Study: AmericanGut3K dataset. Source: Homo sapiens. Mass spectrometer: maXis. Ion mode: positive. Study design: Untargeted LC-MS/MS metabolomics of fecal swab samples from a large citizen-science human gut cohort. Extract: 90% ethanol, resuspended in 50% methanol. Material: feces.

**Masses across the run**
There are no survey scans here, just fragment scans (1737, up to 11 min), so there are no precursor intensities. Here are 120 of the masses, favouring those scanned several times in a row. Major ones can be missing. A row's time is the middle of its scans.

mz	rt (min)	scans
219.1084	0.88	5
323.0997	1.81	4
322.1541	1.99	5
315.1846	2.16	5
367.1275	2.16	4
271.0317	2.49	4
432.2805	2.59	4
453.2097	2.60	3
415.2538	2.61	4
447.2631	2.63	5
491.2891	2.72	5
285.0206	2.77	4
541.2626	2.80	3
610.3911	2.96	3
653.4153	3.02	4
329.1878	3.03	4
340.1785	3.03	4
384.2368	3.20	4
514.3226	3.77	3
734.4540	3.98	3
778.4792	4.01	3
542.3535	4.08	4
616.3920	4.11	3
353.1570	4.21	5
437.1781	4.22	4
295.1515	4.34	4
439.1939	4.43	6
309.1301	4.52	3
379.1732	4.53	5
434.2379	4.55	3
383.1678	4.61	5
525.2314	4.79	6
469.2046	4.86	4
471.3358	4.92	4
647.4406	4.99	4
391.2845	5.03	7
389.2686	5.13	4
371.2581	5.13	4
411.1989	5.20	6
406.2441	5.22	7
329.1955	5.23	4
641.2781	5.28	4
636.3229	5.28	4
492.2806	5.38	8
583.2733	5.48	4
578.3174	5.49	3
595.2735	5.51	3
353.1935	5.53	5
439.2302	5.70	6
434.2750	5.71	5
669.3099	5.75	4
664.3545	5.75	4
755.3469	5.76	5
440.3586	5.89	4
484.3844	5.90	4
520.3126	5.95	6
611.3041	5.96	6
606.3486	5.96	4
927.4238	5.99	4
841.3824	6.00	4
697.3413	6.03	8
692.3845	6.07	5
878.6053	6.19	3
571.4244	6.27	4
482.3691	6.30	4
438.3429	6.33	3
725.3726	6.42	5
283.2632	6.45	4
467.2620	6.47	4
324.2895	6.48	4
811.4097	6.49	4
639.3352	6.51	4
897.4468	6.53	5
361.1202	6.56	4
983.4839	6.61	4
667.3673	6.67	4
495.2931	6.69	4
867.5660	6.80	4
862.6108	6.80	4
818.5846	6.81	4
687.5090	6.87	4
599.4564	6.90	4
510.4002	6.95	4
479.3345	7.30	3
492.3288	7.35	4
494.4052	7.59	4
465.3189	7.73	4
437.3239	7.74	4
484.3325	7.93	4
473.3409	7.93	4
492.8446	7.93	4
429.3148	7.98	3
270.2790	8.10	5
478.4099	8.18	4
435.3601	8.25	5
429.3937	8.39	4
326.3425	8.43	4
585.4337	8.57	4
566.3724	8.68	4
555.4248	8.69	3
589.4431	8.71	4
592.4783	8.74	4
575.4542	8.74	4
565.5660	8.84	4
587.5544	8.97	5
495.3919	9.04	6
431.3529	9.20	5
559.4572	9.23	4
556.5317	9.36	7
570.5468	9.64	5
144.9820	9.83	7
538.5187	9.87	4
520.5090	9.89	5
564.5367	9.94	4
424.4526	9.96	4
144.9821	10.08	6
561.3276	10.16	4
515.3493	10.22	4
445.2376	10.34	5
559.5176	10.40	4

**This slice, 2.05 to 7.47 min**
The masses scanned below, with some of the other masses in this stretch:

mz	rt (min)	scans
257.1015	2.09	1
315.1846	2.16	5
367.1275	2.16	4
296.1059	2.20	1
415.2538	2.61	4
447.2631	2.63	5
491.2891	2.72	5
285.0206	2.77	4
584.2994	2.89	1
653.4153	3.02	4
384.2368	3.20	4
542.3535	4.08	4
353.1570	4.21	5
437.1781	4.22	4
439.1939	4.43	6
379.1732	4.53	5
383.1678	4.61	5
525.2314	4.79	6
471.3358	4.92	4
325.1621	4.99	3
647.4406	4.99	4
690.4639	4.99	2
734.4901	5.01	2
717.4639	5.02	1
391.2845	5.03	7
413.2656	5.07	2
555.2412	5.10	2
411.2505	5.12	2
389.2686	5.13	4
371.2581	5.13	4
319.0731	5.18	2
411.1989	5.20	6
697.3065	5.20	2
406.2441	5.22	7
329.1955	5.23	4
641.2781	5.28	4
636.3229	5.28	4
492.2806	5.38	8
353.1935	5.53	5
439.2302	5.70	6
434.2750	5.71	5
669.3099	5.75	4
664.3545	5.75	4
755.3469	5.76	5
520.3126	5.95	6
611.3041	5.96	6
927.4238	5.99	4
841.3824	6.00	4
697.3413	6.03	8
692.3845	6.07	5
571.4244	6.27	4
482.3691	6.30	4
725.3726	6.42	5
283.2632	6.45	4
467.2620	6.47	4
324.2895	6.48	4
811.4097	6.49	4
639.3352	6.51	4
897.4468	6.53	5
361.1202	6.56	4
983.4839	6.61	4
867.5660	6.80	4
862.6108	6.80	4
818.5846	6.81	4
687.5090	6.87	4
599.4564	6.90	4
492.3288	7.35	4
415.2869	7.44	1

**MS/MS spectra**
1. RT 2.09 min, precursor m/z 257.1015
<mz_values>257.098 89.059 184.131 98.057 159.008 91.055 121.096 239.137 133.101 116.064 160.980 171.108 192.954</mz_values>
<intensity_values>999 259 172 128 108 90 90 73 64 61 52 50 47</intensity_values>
Small ions: 91.055 C7H7+, 89.059 C4H9O2+.

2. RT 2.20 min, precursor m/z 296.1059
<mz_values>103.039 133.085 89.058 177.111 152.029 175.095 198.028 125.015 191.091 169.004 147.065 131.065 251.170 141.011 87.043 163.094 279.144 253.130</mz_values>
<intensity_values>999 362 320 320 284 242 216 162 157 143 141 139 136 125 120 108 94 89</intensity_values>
Small ions: 103.039 C4H7O3+, 87.043 C4H7O2+. Tentative formulas, best first: C13H18N3O3S+ 0.29.

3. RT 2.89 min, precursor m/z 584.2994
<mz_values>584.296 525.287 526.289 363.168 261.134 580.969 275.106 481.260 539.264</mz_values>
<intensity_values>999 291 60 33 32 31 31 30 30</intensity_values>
Tentative formulas, best first: C29H47NO9P+ 0.11.

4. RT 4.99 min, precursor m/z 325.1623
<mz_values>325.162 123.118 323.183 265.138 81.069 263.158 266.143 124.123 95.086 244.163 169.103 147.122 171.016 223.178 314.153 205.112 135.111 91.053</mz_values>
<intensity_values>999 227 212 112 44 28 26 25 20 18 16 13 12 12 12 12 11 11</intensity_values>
Tentative composition C15H26NaO6+. A better scan would help confirm this.

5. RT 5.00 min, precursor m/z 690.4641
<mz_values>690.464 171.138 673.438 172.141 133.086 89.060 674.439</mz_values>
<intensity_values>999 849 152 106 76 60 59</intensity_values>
[M+NH4]+ of C32H64O14, probably CCCCCCCC(=O)OCCOCCOCCOCCOCCOCCOCCOCCOCCOCCOCCOCCO. Likely class: Fatty Acyls.
Candidates for C32H64O14 [M+NH4]+, with the chance of each:
CCCCCCCC(=O)OCCOCCOCCOCCOCCOCCOCCOCCOCCOCCOCCOCCO 0.78
none of these 0.22
Peak formulas, by exact mass:
89.060 C4H9O2+ from *CCOCCO
171.138 C10H19O2+ from *CCOC(=O)CCCCCCC
673.438 C32H65O14+ (NH3 lost)
690.464 precursor

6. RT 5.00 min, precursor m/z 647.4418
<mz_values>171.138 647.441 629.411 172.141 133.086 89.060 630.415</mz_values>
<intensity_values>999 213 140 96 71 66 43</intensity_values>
Small ions: 171.138 C10H19O2+, 89.060 C4H9O2+.

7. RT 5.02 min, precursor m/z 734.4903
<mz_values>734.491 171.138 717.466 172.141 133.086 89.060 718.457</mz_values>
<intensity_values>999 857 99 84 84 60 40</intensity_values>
[M+NH4]+ of C34H68O15, probably CCCCCCCC(=O)OCCOCCOCCOCCOCCOCCOCCOCCOCCOCCOCCOCCOCCO. Likely class: Fatty Acyls.
Candidates for C34H68O15 [M+NH4]+, with the chance of each:
CCCCCCCC(=O)OCCOCCOCCOCCOCCOCCOCCOCCOCCOCCOCCOCCOCCO 0.74
CCCCC(CC)C(=O)OCCOCCOCCOCCOCCOCCOCCOCCOCCOCCOCCOCCOCCO 0.04
none of these 0.22
Peak formulas, by exact mass:
89.060 C4H9O2+ from *CCOCCO
171.138 C10H19O2+ from *CCOC(=O)CCCCCCC
717.466 C34H69O15+ (NH3 lost)
718.457 C33H68NO15+ (CH4 lost)
734.491 precursor

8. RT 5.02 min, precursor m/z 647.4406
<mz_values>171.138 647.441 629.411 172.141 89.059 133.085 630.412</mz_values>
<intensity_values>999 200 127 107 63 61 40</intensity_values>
Small ions: 171.138 C10H19O2+, 89.059 C4H9O2+. Tentative formulas, best first: C40H59N2O5+ 0.36.

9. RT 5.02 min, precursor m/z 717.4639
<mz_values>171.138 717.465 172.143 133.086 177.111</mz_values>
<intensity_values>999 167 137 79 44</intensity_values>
Elutes with scan 7, and together they fit one molecule, C34H68O15, as [M+NH4]+ there and [M+H]+ here. [M+H]+ of C34H68O15, probably CCCCCCCC(=O)OCCOCCOCCOCCOCCOCCOCCOCCOCCOCCOCCOCCOCCO. Likely class: Fatty Acyls.
Candidates for C34H68O15 [M+H]+, with the chance of each:
CCCCCCCC(=O)OCCOCCOCCOCCOCCOCCOCCOCCOCCOCCOCCOCCOCCO 0.75
none of these 0.25
Peak formulas, by exact mass:
171.138 C10H19O2+ from *CCOC(=O)CCCCCCC
177.111 C8H17O4+ from *CCOCCOCCOCCO
717.465 precursor

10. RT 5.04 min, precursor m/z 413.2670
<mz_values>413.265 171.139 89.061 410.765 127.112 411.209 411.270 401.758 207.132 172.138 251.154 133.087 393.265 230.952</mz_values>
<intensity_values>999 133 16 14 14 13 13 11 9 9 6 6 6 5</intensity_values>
Likely formula C24H38O4 ([M+Na]+, ion C24H38NaO4+). A better scan would help confirm this.
Candidates for C24H38O4 [M+Na]+, with the chance of each:
Apocholic acid, CC(CCC(=O)O)C1CCC2=C3CCC4CC(O)CCC4(C)C3CC(O)C21C 0.34
none of these 0.66
Peak formulas, by exact mass:
127.112 C8H15O+
171.139 C10H19O2+
413.265 precursor

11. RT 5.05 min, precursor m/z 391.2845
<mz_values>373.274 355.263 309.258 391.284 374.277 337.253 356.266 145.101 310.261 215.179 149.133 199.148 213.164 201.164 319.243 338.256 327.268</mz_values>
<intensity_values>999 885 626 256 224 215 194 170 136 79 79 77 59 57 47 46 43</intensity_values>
Appears at about the same time as scan 10, and the two masses fit one molecule, C24H38O4, as [M+Na]+ there and [M+H]+ here. Neutral formula C24H38O4 ([M+H]+); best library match 12-Ketolithocholic acid, SMILES O=C(O)CCC(C)C1CCC2C3CCC4CC(O)CCC4(C)C3CC(=O)C12C. Belongs to Lipids and lipid-like molecules / Steroids and steroid derivatives.
Peak formulas, by exact mass:
145.101 C11H13+
149.133 C11H17+
199.148 C15H19+ (C9H20O4 lost)
201.164 C15H21+ (C9H18O4 lost)
213.164 C16H21+ (C8H18O4 lost)
215.179 C16H23+ (C8H16O4 lost)
309.258 C23H33+
319.243 C24H31+
327.268 C23H35O+ (CH2O2 + H2O lost)
337.253 C24H33O+ (3 H2O lost)
355.263 C24H35O2+ (2 H2O lost)
373.274 C24H37O3+ (H2O lost)
391.284 precursor

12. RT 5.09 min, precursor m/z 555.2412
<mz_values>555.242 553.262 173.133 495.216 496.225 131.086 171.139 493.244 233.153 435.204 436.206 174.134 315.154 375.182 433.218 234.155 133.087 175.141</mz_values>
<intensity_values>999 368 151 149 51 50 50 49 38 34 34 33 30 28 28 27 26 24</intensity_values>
Tentative composition C25H40NaO12+. This ion alone may not settle the call.

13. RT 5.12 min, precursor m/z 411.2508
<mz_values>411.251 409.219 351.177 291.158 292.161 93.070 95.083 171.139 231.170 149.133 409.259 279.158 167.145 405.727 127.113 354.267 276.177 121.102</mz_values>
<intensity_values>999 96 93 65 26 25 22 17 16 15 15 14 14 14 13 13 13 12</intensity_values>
Tentative composition C24H36NaO4+.

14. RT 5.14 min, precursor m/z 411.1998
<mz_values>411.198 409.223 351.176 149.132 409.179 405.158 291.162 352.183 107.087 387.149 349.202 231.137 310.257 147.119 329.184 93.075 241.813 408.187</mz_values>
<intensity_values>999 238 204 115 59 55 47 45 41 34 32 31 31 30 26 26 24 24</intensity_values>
Tentative composition C19H32NaO8+.

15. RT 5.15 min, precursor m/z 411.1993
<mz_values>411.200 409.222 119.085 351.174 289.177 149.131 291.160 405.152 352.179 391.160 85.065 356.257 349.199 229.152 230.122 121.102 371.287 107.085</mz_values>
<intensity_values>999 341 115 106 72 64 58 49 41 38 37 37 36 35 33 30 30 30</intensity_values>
Tentative composition C19H32NaO8+.

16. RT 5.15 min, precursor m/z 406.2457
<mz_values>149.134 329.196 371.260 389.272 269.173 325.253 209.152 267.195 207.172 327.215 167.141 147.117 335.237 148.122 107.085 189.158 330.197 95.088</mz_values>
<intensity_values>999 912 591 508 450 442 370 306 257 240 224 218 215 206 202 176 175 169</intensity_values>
Likely formula C19H32O8 ([M+NH4]+, ion C19H36NO8+).

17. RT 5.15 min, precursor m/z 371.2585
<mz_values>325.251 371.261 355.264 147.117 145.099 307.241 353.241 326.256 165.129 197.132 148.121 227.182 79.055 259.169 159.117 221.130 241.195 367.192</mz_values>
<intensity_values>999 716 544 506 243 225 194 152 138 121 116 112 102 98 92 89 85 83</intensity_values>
Precursor loses CH2O2 to 325.251, CH2O2 + H2O to 307.241. Tentative formulas, best first: C24H35O3+ 0.85. Assuming C24H35O3+: assigned ions: 325.251 C23H33O+, 307.241 C23H31+, 259.169 C17H23O2+, 241.195 C18H25+, 197.132 C15H17+, 159.117 C12H15+, 147.117 C11H15+, 79.055 C6H7+. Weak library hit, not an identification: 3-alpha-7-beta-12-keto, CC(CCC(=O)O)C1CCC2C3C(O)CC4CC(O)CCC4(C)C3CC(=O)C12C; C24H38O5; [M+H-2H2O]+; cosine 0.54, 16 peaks.

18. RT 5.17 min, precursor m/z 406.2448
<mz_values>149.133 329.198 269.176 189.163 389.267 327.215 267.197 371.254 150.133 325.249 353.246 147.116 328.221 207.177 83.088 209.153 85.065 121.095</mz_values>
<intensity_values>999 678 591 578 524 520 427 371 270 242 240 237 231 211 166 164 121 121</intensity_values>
The ion is C19H36NO8+. A better scan would help confirm this.

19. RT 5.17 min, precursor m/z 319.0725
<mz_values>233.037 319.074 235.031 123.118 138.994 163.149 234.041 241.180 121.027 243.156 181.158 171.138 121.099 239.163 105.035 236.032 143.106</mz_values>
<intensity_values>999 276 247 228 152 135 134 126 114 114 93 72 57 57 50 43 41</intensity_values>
[M+H]+ of C17H15ClO4; best candidate, uncertain: Fenofibric acid, CC(C)(Oc1ccc(C(=O)c2ccc(Cl)cc2)cc1)C(=O)O. Likely class: Benzene and substituted derivatives.
Candidates for C17H15ClO4 [M+H]+, with the chance of each:
Fenofibric acid, CC(C)(Oc1ccc(C(=O)c2ccc(Cl)cc2)cc1)C(=O)O 0.61
2-[2-(4-chlorobenzoyl)phenoxy]-2-methylpropanoic acid, CC(C)(Oc1ccccc1C(=O)c1ccc(Cl)cc1)C(=O)O 0.04
2-[4-(3-chlorobenzoyl)phenoxy]-2-methylpropanoic acid, CC(C)(Oc1ccc(C(=O)c2cccc(Cl)c2)cc1)C(=O)O 0.03
none of these 0.32
Peak formulas, by exact mass:
121.027 C7H5O2+ (C10H11ClO2 lost)
138.994 C7H4ClO+ (C10H12O3 lost)
233.037 C13H10ClO2+ (C4H6O2 lost)
235.031 C16H8Cl+
319.074 precursor

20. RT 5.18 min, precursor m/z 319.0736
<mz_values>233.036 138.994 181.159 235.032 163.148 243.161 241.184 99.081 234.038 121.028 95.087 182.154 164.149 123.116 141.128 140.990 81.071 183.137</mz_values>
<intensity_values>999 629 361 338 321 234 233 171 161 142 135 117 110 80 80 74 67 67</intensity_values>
[M+H]+ of C17H15ClO4; best candidate, uncertain: Fenofibric acid, CC(C)(Oc1ccc(C(=O)c2ccc(Cl)cc2)cc1)C(=O)O.

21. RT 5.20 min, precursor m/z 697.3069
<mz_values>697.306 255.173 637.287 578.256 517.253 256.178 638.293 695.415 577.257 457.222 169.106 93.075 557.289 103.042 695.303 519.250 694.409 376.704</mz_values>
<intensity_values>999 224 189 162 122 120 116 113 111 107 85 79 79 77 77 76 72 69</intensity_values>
Tentative composition C32H50NaO15+. A better scan would help confirm this.
Peak formulas, by exact mass:
255.173 C18H23O+
256.178 C16H25NaO+•
557.289 C26H46NaO11+ (C6H4O4 lost)
577.257 C28H42NaO11+ (C4H8O4 lost)
637.287 C32H45O13+
697.306 precursor

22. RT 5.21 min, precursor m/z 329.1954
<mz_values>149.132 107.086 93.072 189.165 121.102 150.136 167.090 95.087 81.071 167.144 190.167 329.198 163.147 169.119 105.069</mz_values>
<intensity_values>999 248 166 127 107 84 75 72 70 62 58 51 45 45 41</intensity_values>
Likely formula C17H28O6 ([M+H]+, ion C17H29O6+). A better scan would help confirm this.
Peak formulas, by exact mass:
105.069 C8H9+
107.086 C8H11+
149.132 C11H17+ (C6H12O6 lost)
163.147 C12H19+ (C5H10O6 lost)
167.090 C6H15O5+ (C11H14O lost)
167.144 C11H19O+ (C6H10O5 lost)
329.198 precursor

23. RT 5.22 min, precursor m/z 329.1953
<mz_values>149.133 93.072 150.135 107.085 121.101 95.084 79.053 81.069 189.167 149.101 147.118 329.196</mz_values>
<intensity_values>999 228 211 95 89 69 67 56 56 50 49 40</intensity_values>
The ion is C17H29O6+. A better scan would help confirm this.

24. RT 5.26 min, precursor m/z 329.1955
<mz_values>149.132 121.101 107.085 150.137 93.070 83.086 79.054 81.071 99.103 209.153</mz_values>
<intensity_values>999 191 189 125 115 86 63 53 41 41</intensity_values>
Likely formula C17H28O6 ([M+H]+, ion C17H29O6+). Likely class: Carboxylic acids and derivatives.
Peak formulas, by exact mass:
79.054 C6H7+
83.086 C6H11+
93.070 C7H9+
107.085 C8H11+
121.101 C9H13+
149.132 C11H17+ (C6H12O6 lost)
209.153 C13H21O2+ (C4H8O4 lost)

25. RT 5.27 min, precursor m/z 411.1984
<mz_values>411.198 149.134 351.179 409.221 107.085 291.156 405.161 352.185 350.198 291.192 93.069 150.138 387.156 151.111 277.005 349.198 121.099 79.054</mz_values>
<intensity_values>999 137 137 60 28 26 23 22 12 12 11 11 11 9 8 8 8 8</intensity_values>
Appears at about the same time as scan 16, and the two masses fit one molecule, C19H32O8, as [M+NH4]+ there and [M+Na]+ here. That would make the ion C19H32NaO8+.

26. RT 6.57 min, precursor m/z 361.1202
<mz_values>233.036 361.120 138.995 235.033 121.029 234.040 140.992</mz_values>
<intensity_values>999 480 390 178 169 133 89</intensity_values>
[M+H]+ of C20H21ClO4, probably Fenofibrate, CC(C)OC(=O)C(C)(C)Oc1ccc(C(=O)c2ccc(Cl)cc2)cc1. Likely class: Benzene and substituted derivatives.
Candidates for C20H21ClO4 [M+H]+, with the chance of each:
Fenofibrate, CC(C)OC(=O)C(C)(C)Oc1ccc(C(=O)c2ccc(Cl)cc2)cc1 0.86
propyl 2-[4-(4-chlorobenzoyl)phenoxy]-2-methylpropanoate, CCCOC(=O)C(C)(C)Oc1ccc(C(=O)c2ccc(Cl)cc2)cc1 0.06
none of these 0.08
Peak formulas, by exact mass:
121.029 C7H5O2+
138.995 C7H4ClO+ from *C(=O)c1ccc(Cl)cc1
233.036 C13H10ClO2+ from *Oc1ccc(C(=O)c2ccc(Cl)cc2)cc1
361.120 precursor

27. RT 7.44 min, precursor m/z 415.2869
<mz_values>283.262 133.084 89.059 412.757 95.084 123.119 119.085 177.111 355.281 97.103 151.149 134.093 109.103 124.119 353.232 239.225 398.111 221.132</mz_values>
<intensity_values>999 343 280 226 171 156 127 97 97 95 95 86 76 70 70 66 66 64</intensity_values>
Small ions: 119.085 C9H11+, 89.059 C4H9O2+.

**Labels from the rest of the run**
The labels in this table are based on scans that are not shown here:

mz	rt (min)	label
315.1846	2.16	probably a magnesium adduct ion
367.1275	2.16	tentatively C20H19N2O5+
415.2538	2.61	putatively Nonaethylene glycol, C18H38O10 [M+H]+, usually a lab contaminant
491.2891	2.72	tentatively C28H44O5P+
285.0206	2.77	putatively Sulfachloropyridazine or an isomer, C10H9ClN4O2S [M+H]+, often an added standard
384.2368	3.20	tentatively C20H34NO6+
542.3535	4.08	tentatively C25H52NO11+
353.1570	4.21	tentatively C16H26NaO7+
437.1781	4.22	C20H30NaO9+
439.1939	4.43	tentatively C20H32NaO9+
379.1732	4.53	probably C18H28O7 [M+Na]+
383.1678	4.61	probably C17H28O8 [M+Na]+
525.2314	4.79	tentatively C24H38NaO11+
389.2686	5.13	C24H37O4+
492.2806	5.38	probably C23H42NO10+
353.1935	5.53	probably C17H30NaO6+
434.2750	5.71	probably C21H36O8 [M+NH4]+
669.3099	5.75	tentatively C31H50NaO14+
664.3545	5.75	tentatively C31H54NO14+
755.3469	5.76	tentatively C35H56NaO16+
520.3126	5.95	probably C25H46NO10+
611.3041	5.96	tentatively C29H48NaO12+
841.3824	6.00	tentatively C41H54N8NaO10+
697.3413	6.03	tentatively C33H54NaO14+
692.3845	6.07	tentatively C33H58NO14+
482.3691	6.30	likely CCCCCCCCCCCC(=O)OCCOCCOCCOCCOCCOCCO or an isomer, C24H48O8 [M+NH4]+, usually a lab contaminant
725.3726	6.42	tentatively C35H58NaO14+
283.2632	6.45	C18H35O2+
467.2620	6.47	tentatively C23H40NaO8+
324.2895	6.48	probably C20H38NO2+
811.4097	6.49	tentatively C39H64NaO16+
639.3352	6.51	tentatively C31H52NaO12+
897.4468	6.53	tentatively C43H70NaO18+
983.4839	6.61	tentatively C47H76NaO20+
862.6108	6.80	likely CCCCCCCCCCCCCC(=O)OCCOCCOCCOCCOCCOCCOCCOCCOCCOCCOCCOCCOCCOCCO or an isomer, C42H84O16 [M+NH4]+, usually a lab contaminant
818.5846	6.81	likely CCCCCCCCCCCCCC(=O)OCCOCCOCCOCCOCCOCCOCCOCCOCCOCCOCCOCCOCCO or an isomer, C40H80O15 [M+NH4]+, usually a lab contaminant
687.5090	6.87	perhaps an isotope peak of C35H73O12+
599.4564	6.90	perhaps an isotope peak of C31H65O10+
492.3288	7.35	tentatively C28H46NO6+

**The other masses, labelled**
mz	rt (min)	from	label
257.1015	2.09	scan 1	unassigned
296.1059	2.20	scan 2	unassigned
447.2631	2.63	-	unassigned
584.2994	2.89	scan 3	unassigned
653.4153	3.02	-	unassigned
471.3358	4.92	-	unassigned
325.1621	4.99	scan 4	tentatively C15H26NaO6+
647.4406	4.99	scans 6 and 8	unassigned
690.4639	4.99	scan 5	likely CCCCCCCC(=O)OCCOCCOCCOCCOCCOCCOCCOCCOCCOCCOCCOCCO, C32H64O14 [M+NH4]+, usually a lab contaminant
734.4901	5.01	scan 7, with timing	probably [M+NH4]+ of the molecule that gives 717.4639 (C34H68O15), usually a lab contaminant
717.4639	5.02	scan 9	likely CCCCCCCC(=O)OCCOCCOCCOCCOCCOCCOCCOCCOCCOCCOCCOCCOCCO, C34H68O15 [M+H]+, usually a lab contaminant
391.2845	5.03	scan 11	putatively 12-Ketolithocholic acid, C24H38O4 [M+H]+
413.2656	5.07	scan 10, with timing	probably [M+Na]+ of the molecule that gives 391.2845 (putatively 12-Ketolithocholic acid)
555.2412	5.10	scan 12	tentatively C25H40NaO12+
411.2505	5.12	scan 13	tentatively C24H36NaO4+
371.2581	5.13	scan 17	unassigned
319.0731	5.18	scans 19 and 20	tentatively Fenofibric acid, C17H15ClO4 [M+H]+
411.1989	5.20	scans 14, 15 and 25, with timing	probably [M+Na]+ of the molecule that gives 406.2441 (C19H32O8)
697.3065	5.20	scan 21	tentatively C32H50NaO15+
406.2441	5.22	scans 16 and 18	probably C19H32O8 [M+NH4]+
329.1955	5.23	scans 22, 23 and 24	probably C17H28O6 [M+H]+
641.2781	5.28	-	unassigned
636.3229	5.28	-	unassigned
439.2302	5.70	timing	probably [M+Na]+ of the molecule that gives 434.2750 (C21H36O8)
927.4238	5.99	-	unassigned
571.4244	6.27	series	likely an ethoxylated polymer, in a series 44.026 Da apart in neutral mass
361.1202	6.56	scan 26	likely Fenofibrate, C20H21ClO4 [M+H]+
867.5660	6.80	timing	probably [M+Na]+ of the molecule that gives 862.6108 (C42H84O16), usually a lab contaminant
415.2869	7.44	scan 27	unassigned

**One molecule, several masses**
- At 5.02 min, 2 masses probably come from one molecule, likely CCCCCCCC(=O)OCCOCCOCCOCCOCCOCCOCCOCCOCCOCCOCCOCCOCCO (C34H68O15), usually a lab contaminant: 717.4639 [M+H]+ and 734.4901 [M+NH4]+.
- At 5.03 min, 2 masses probably come from one molecule, putatively 12-Ketolithocholic acid (C24H38O4): 391.2845 [M+H]+ and 413.2656 [M+Na]+.
- At 5.22 min, 2 masses probably come from one molecule, C19H32O8: 406.2441 [M+NH4]+ and 411.1989 [M+Na]+.
- At 5.71 min, 2 masses probably come from one molecule, C21H36O8: 434.2750 [M+NH4]+ and 439.2302 [M+Na]+.
- At 6.80 min, 2 masses probably come from one molecule, likely CCCCCCCCCCCCCC(=O)OCCOCCOCCOCCOCCOCCOCCOCCOCCOCCOCCOCCOCCOCCO or an isomer (C42H84O16), usually a lab contaminant: 862.6108 [M+NH4]+ and 867.5660 [M+Na]+.